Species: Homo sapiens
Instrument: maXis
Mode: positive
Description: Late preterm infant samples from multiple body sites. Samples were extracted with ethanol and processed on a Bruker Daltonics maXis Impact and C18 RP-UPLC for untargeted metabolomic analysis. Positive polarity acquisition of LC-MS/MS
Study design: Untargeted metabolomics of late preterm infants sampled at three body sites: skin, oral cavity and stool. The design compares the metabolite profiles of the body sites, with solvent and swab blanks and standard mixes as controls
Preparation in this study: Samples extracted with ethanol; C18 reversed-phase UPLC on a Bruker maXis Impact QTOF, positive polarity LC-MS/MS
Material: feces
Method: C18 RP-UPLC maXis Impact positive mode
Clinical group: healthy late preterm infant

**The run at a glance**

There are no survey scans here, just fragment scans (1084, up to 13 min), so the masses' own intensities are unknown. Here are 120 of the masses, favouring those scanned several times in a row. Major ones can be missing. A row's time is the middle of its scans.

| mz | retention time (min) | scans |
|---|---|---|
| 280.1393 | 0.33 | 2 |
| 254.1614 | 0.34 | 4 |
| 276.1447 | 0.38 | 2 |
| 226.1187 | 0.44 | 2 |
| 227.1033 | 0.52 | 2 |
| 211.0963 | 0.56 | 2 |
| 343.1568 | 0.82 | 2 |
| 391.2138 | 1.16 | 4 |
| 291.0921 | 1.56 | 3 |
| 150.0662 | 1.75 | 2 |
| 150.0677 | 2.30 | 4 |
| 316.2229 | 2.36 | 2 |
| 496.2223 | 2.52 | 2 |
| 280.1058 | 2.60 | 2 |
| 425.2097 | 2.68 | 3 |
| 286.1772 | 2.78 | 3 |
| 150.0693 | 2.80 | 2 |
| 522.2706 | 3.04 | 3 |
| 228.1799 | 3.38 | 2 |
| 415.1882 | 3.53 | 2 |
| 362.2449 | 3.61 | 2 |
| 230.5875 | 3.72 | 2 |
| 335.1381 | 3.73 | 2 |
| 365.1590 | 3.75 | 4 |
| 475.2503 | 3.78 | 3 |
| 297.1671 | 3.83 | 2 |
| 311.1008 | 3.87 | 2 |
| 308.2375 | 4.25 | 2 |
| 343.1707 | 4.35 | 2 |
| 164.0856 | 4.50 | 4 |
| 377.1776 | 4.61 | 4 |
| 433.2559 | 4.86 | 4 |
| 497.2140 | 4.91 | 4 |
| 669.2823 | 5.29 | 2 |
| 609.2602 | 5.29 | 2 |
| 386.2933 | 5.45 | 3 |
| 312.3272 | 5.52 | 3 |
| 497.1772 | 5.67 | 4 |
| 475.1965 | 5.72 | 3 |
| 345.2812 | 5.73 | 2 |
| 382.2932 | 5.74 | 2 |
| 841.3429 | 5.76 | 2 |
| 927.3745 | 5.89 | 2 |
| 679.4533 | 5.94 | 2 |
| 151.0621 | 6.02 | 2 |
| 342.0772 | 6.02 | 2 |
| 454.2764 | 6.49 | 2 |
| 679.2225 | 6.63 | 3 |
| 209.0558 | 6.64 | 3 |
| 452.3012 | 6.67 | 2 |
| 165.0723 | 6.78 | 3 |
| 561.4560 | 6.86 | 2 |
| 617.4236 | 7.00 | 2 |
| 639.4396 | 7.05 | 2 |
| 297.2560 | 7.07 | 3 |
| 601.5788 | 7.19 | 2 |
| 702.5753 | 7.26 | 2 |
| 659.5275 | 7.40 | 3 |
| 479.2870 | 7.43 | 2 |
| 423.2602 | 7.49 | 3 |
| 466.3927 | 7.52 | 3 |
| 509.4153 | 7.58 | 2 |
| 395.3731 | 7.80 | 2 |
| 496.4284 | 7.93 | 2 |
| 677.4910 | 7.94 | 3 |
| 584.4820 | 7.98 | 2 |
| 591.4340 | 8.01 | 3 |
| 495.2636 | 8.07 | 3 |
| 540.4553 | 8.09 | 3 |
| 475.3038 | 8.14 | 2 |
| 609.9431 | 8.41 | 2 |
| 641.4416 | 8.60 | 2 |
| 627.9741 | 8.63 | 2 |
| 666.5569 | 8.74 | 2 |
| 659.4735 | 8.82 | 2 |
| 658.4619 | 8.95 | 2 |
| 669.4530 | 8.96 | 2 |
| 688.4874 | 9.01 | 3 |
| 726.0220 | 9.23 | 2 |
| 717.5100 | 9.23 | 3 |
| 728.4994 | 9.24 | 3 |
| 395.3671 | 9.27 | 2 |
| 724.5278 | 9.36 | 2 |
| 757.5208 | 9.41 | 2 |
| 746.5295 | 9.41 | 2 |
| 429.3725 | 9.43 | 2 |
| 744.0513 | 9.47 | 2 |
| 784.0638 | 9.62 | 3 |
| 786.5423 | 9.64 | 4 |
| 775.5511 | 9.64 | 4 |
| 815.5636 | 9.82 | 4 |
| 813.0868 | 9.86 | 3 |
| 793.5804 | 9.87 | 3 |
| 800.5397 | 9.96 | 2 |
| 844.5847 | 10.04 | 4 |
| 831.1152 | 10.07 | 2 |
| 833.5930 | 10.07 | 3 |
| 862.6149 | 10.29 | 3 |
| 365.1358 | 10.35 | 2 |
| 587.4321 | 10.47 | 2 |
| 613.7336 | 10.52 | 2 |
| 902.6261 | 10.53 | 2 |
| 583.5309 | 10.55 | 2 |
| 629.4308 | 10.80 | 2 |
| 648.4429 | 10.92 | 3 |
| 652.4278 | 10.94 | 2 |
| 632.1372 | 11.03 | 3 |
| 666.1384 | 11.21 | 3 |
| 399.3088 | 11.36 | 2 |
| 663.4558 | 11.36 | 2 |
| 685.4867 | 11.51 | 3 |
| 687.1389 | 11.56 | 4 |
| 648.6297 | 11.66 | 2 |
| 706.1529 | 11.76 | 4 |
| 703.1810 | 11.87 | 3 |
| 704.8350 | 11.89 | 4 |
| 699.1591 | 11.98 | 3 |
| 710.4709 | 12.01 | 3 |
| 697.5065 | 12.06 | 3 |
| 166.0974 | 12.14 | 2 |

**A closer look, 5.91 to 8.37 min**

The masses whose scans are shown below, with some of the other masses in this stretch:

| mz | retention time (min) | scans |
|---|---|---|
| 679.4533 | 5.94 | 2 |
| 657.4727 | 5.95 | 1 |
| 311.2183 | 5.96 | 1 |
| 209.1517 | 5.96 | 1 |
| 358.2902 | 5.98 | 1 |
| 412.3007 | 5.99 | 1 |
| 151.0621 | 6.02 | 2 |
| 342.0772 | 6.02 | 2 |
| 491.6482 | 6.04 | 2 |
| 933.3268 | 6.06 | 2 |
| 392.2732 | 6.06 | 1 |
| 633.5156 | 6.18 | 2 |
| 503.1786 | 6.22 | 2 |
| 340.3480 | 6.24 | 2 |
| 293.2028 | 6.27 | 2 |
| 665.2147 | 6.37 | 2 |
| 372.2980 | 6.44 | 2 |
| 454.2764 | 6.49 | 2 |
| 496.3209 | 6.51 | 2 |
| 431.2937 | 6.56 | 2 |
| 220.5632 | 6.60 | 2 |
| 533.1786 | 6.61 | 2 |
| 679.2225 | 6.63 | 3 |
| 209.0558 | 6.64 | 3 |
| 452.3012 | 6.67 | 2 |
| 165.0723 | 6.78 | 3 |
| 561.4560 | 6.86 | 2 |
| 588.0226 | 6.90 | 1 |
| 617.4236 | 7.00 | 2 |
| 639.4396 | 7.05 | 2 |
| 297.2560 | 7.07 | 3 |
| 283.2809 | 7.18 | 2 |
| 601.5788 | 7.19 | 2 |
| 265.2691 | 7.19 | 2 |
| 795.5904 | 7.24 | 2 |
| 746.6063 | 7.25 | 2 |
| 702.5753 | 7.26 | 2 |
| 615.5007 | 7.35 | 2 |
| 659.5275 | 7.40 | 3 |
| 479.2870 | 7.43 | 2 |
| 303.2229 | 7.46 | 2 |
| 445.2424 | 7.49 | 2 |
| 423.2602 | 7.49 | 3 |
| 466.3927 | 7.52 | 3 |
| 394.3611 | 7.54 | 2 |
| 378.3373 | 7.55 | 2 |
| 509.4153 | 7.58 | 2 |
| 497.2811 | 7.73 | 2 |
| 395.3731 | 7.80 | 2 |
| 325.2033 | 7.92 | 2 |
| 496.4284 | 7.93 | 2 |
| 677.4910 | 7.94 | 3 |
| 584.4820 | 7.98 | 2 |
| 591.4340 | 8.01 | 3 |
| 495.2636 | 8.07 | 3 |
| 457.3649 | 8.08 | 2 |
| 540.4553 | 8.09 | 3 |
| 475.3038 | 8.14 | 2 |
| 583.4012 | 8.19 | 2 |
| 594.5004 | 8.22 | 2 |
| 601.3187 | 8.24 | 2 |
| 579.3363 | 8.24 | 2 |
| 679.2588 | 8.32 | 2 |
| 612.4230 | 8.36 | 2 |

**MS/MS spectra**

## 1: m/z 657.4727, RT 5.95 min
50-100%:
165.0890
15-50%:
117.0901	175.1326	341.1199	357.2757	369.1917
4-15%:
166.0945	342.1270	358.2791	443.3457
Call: Best ion formula, uncertain: C40H65O7+.

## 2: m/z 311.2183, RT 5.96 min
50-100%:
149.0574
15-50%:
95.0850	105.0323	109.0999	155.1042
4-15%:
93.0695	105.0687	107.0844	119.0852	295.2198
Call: Composition C18H31O4+; not identified further. This scan alone may not settle the call. Estimated probability 0.97.
Assigned peaks: 119.0852 = C9H11+; 109.0999 = C8H13+; 107.0844 = C8H11+; 105.0687 = C8H9+; 105.0323 = C7H5O+; 95.0850 = C7H11+; 93.0695 = C7H9+

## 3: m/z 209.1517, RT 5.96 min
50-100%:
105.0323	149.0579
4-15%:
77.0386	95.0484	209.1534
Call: Best ion formula, uncertain: C13H21O2+. This scan alone may not settle the call. Estimated probability 0.76.
Assigned peaks: 209.1534 = precursor; 105.0323 = C7H5O+; 95.0484 = C6H7O+; 77.0386 = C6H5+

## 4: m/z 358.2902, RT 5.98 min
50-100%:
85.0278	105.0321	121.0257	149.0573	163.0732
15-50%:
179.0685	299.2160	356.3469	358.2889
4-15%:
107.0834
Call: Losses from the precursor: C3H9N to 299.2160.

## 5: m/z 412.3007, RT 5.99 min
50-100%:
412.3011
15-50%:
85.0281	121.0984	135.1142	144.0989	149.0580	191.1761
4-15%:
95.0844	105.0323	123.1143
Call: Formula candidates: C22H42N3O2S+, score 0.12.

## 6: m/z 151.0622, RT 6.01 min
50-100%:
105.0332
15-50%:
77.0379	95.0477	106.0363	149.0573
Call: Ion C6H7N4O+, likely [M+H]+ of C6H6N4O; structure open. This scan alone may not settle the call. Estimated probability 0.82.

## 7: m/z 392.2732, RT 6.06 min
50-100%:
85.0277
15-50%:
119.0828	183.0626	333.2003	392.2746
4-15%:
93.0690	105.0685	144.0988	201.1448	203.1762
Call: Best ion formula, uncertain: C21H39NNaO4+. Another ion of the same compound would help confirm this. Estimated probability 0.87.
Assigned peaks: 392.2746 = precursor; 333.2003 = C18H30NaO4+ loss of C3H9N; 183.0626 = C7H12NaO4+

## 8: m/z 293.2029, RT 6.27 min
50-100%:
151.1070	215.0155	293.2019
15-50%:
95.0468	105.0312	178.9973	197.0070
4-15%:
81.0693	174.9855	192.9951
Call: Not annotated.

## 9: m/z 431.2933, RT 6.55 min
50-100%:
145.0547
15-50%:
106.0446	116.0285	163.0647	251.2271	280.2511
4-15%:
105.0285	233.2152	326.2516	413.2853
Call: Losses from the precursor: H2O to 413.2853, C6H12O6 to 251.2271.

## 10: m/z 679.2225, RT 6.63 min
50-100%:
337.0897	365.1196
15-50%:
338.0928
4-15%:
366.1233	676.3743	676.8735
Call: Formula candidates: C32H39O16+, score 0.40; C30H40NaO16+, score 0.16.

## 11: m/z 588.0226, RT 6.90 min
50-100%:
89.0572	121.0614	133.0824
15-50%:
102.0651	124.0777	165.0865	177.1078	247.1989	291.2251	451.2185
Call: Small ions: 124.0777 C7H10NO+.

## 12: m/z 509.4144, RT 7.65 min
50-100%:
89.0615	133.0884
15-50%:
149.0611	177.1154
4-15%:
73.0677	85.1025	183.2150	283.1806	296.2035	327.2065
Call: Small ions: 89.0615 C4H9O2+, 85.1025 C6H13+. Often a marker: 89.0615 (polyethylene glycol unit); isomers are possible.

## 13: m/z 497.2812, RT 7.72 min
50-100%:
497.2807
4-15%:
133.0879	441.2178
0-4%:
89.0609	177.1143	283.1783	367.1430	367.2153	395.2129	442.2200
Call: Losses from the precursor: C4H8 to 441.2178. Small ions: 89.0609 C4H9O2+.

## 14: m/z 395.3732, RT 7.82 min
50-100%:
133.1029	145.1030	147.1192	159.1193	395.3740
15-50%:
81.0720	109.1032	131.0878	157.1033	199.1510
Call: Small ions: 109.1032 C8H13+.

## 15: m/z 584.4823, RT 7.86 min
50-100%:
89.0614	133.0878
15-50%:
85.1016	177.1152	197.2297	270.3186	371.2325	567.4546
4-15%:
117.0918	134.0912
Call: Best ion formula, uncertain: C34H66NO6+. This spectrum alone may not be enough to confirm it. Estimated probability 0.60.
Assigned peaks: 270.3186 = C18H40N+; 117.0918 = C6H13O2+; 85.1016 = C6H13+

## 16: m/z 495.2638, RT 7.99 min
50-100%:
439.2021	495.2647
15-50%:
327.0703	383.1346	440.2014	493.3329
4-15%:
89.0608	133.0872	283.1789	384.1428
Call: [M+H]+ of C30H39O4P; best candidate, uncertain: tris(4-tert-butylphenyl) phosphate, CC(C)(C)c1ccc(OP(=O)(Oc2ccc(C(C)(C)C)cc2)Oc2ccc(C(C)(C)C)cc2)cc1.

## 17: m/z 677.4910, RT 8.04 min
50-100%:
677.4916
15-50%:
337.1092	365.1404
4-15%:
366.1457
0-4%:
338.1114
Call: Best ion formula, uncertain: C38H70NaO8+. Another ion of the same compound would help confirm this.

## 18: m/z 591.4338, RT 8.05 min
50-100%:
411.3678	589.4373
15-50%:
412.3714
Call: Best ion formula, uncertain: C35H59O7+. This scan alone may not settle the call.

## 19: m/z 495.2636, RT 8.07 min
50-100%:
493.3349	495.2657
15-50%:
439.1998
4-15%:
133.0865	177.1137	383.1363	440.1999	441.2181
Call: Best ion formula, uncertain: C30H40O4P+. This scan alone may not settle the call.

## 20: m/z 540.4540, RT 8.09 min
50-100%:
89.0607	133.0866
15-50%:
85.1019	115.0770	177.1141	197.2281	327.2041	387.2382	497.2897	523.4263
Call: Ion C28H62NO8+, likely [M+NH4]+ of C28H58O8; structure open. Estimated probability 0.87. Likely class: Organooxygen compounds. This scan alone may not settle the call.
Structure candidates for C28H58O8 [M+NH4]+, most likely first: CCCCCCCCCCCCCCOCCOCCOCCOCCOCCOCCOCCO 46%; not listed 54%
Assigned peaks: 523.4263 = C28H59O8+ loss of NH3; 327.2041 = C14H31O8+; 197.2281 = C14H29+; 115.0770 = C6H11O2+; 85.1019 = C6H13+

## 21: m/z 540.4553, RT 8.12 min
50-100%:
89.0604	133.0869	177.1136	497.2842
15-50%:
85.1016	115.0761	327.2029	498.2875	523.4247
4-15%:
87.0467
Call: Best ion formula, uncertain: C29H58N5O4+. This spectrum alone may not be enough to confirm it. Estimated probability 0.65.
Assigned peaks: 523.4247 = C29H55N4O4+ loss of NH3; 327.2029 = C15H27N4O4+; 115.0761 = C6H11O2+; 85.1016 = C6H13+

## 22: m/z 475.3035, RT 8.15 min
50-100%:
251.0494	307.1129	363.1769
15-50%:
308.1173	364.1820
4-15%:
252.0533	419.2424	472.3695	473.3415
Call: [M+H]+ of C28H43O4P; best candidate, uncertain: bis(2,4-ditert-butylphenyl) hydrogen phosphate, CC(C)(C)c1ccc(OP(=O)(O)Oc2ccc(C(C)(C)C)cc2C(C)(C)C)c(C(C)(C)C)c1. Estimated probability 0.51. Likely class: Organic phosphoric acids and derivatives. This scan alone may not settle the call.
Structure candidates for C28H43O4P [M+H]+, most likely first: bis(2,4-ditert-butylphenyl) hydrogen phosphate, CC(C)(C)c1ccc(OP(=O)(O)Oc2ccc(C(C)(C)C)cc2C(C)(C)C)c(C(C)(C)C)c1 51%; not listed 49%
Assigned peaks: 363.1769 = C20H28O4P+; 307.1129 = C16H20O4P+

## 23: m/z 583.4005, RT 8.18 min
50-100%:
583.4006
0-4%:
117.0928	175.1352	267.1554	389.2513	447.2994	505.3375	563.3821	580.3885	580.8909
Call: Small ions: 117.0928 C6H13O2+.

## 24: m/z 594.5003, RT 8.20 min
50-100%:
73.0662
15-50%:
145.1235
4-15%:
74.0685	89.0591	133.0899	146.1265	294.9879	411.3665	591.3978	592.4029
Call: Best ion formula, uncertain: C32H68NO8+. This scan alone may not settle the call. Estimated probability 0.66.
Structure candidates for C32H64O8 [M+NH4]+, most likely first: 1,6,11,16,21,26,31,36-octaoxacyclotetracontane, C1CCOCCCCOCCCCOCCCCOCCCCOCCCCOCCCCOCCCCOC1 31%; not listed 69%
Assigned peaks: 145.1235 = C8H17O2+; 73.0662 = C4H9O+

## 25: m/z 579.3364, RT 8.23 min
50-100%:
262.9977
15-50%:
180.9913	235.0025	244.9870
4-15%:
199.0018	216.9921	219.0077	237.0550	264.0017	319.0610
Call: Best ion formula, uncertain: C28H52O10P+. This scan alone may not settle the call.

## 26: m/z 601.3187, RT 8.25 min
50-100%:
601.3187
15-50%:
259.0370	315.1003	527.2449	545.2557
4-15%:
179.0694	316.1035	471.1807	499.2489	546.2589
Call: Best ion formula, uncertain: C28H51NaO10P+. This scan alone may not settle the call. Estimated probability 0.73.
Assigned peaks: 601.3187 = precursor; 545.2557 = C24H43NaO10P+ loss of C4H8; 527.2449 = C24H41NaO9P+ loss of C4H10O; 471.1807 = C20H33NaO9P+

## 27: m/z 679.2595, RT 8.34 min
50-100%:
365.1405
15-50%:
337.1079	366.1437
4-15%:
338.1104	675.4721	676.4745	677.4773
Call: Formula candidates: C33H43O15+, score 0.39; C31H44NaO15+, score 0.11.

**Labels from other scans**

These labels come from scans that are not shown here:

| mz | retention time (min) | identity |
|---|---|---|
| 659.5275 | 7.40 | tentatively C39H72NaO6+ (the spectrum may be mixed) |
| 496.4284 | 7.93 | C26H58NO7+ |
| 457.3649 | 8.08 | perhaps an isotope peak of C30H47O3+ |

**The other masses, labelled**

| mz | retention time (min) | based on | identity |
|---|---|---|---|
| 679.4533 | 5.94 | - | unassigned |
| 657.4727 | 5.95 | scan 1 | tentatively C40H65O7+ |
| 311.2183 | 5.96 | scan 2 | probably C18H31O4+ |
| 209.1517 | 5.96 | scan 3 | tentatively C13H21O2+ |
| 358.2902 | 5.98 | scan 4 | unassigned |
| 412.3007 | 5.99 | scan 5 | unassigned |
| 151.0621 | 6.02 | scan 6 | probably C6H6N4O [M+H]+ |
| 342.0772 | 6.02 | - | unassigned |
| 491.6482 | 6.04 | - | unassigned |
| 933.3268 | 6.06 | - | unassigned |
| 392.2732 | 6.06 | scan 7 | tentatively C21H39NNaO4+ |
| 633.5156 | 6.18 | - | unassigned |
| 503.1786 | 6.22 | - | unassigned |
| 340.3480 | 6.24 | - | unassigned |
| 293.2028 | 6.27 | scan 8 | unassigned |
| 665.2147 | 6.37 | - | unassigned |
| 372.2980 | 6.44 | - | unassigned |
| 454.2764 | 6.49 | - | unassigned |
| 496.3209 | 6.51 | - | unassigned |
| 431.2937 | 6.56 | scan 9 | unassigned |
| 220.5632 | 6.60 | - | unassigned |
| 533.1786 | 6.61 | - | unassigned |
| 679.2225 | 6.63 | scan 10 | unassigned |
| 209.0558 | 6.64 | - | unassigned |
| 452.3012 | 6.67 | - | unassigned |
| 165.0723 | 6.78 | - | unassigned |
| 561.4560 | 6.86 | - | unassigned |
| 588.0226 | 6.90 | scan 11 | unassigned |
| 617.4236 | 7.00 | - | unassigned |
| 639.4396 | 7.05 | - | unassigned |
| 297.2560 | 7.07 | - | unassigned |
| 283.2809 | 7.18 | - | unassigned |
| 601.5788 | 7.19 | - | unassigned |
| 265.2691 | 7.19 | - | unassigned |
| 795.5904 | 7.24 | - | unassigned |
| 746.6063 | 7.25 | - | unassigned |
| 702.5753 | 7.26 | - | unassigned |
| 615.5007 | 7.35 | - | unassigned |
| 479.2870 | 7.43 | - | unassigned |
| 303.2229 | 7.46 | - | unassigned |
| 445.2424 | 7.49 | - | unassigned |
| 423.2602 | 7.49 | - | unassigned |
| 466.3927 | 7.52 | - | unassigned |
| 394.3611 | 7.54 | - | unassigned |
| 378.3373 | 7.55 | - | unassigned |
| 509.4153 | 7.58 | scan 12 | unassigned |
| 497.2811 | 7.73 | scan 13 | unassigned |
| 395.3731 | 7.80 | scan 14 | unassigned |
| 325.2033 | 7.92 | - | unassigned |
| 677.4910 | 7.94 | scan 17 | tentatively C38H70NaO8+ |
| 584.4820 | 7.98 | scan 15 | tentatively C34H66NO6+ |
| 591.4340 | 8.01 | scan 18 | tentatively C35H59O7+ |
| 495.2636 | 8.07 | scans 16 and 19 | tentatively tris(4-tert-butylphenyl) phosphate, C30H39O4P [M+H]+, usually a lab contaminant |
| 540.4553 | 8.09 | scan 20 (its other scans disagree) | probably C28H58O8 [M+NH4]+ |
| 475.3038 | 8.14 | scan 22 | tentatively bis(2,4-ditert-butylphenyl) hydrogen phosphate, C28H43O4P [M+H]+, usually a lab contaminant |
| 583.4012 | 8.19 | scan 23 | unassigned |
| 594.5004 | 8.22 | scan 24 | tentatively C32H68NO8+ |
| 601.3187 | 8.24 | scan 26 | tentatively C28H51NaO10P+ |
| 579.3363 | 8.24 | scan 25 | tentatively C28H52O10P+ |
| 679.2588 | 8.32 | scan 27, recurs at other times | unassigned (perhaps background, or a peak's tail) |
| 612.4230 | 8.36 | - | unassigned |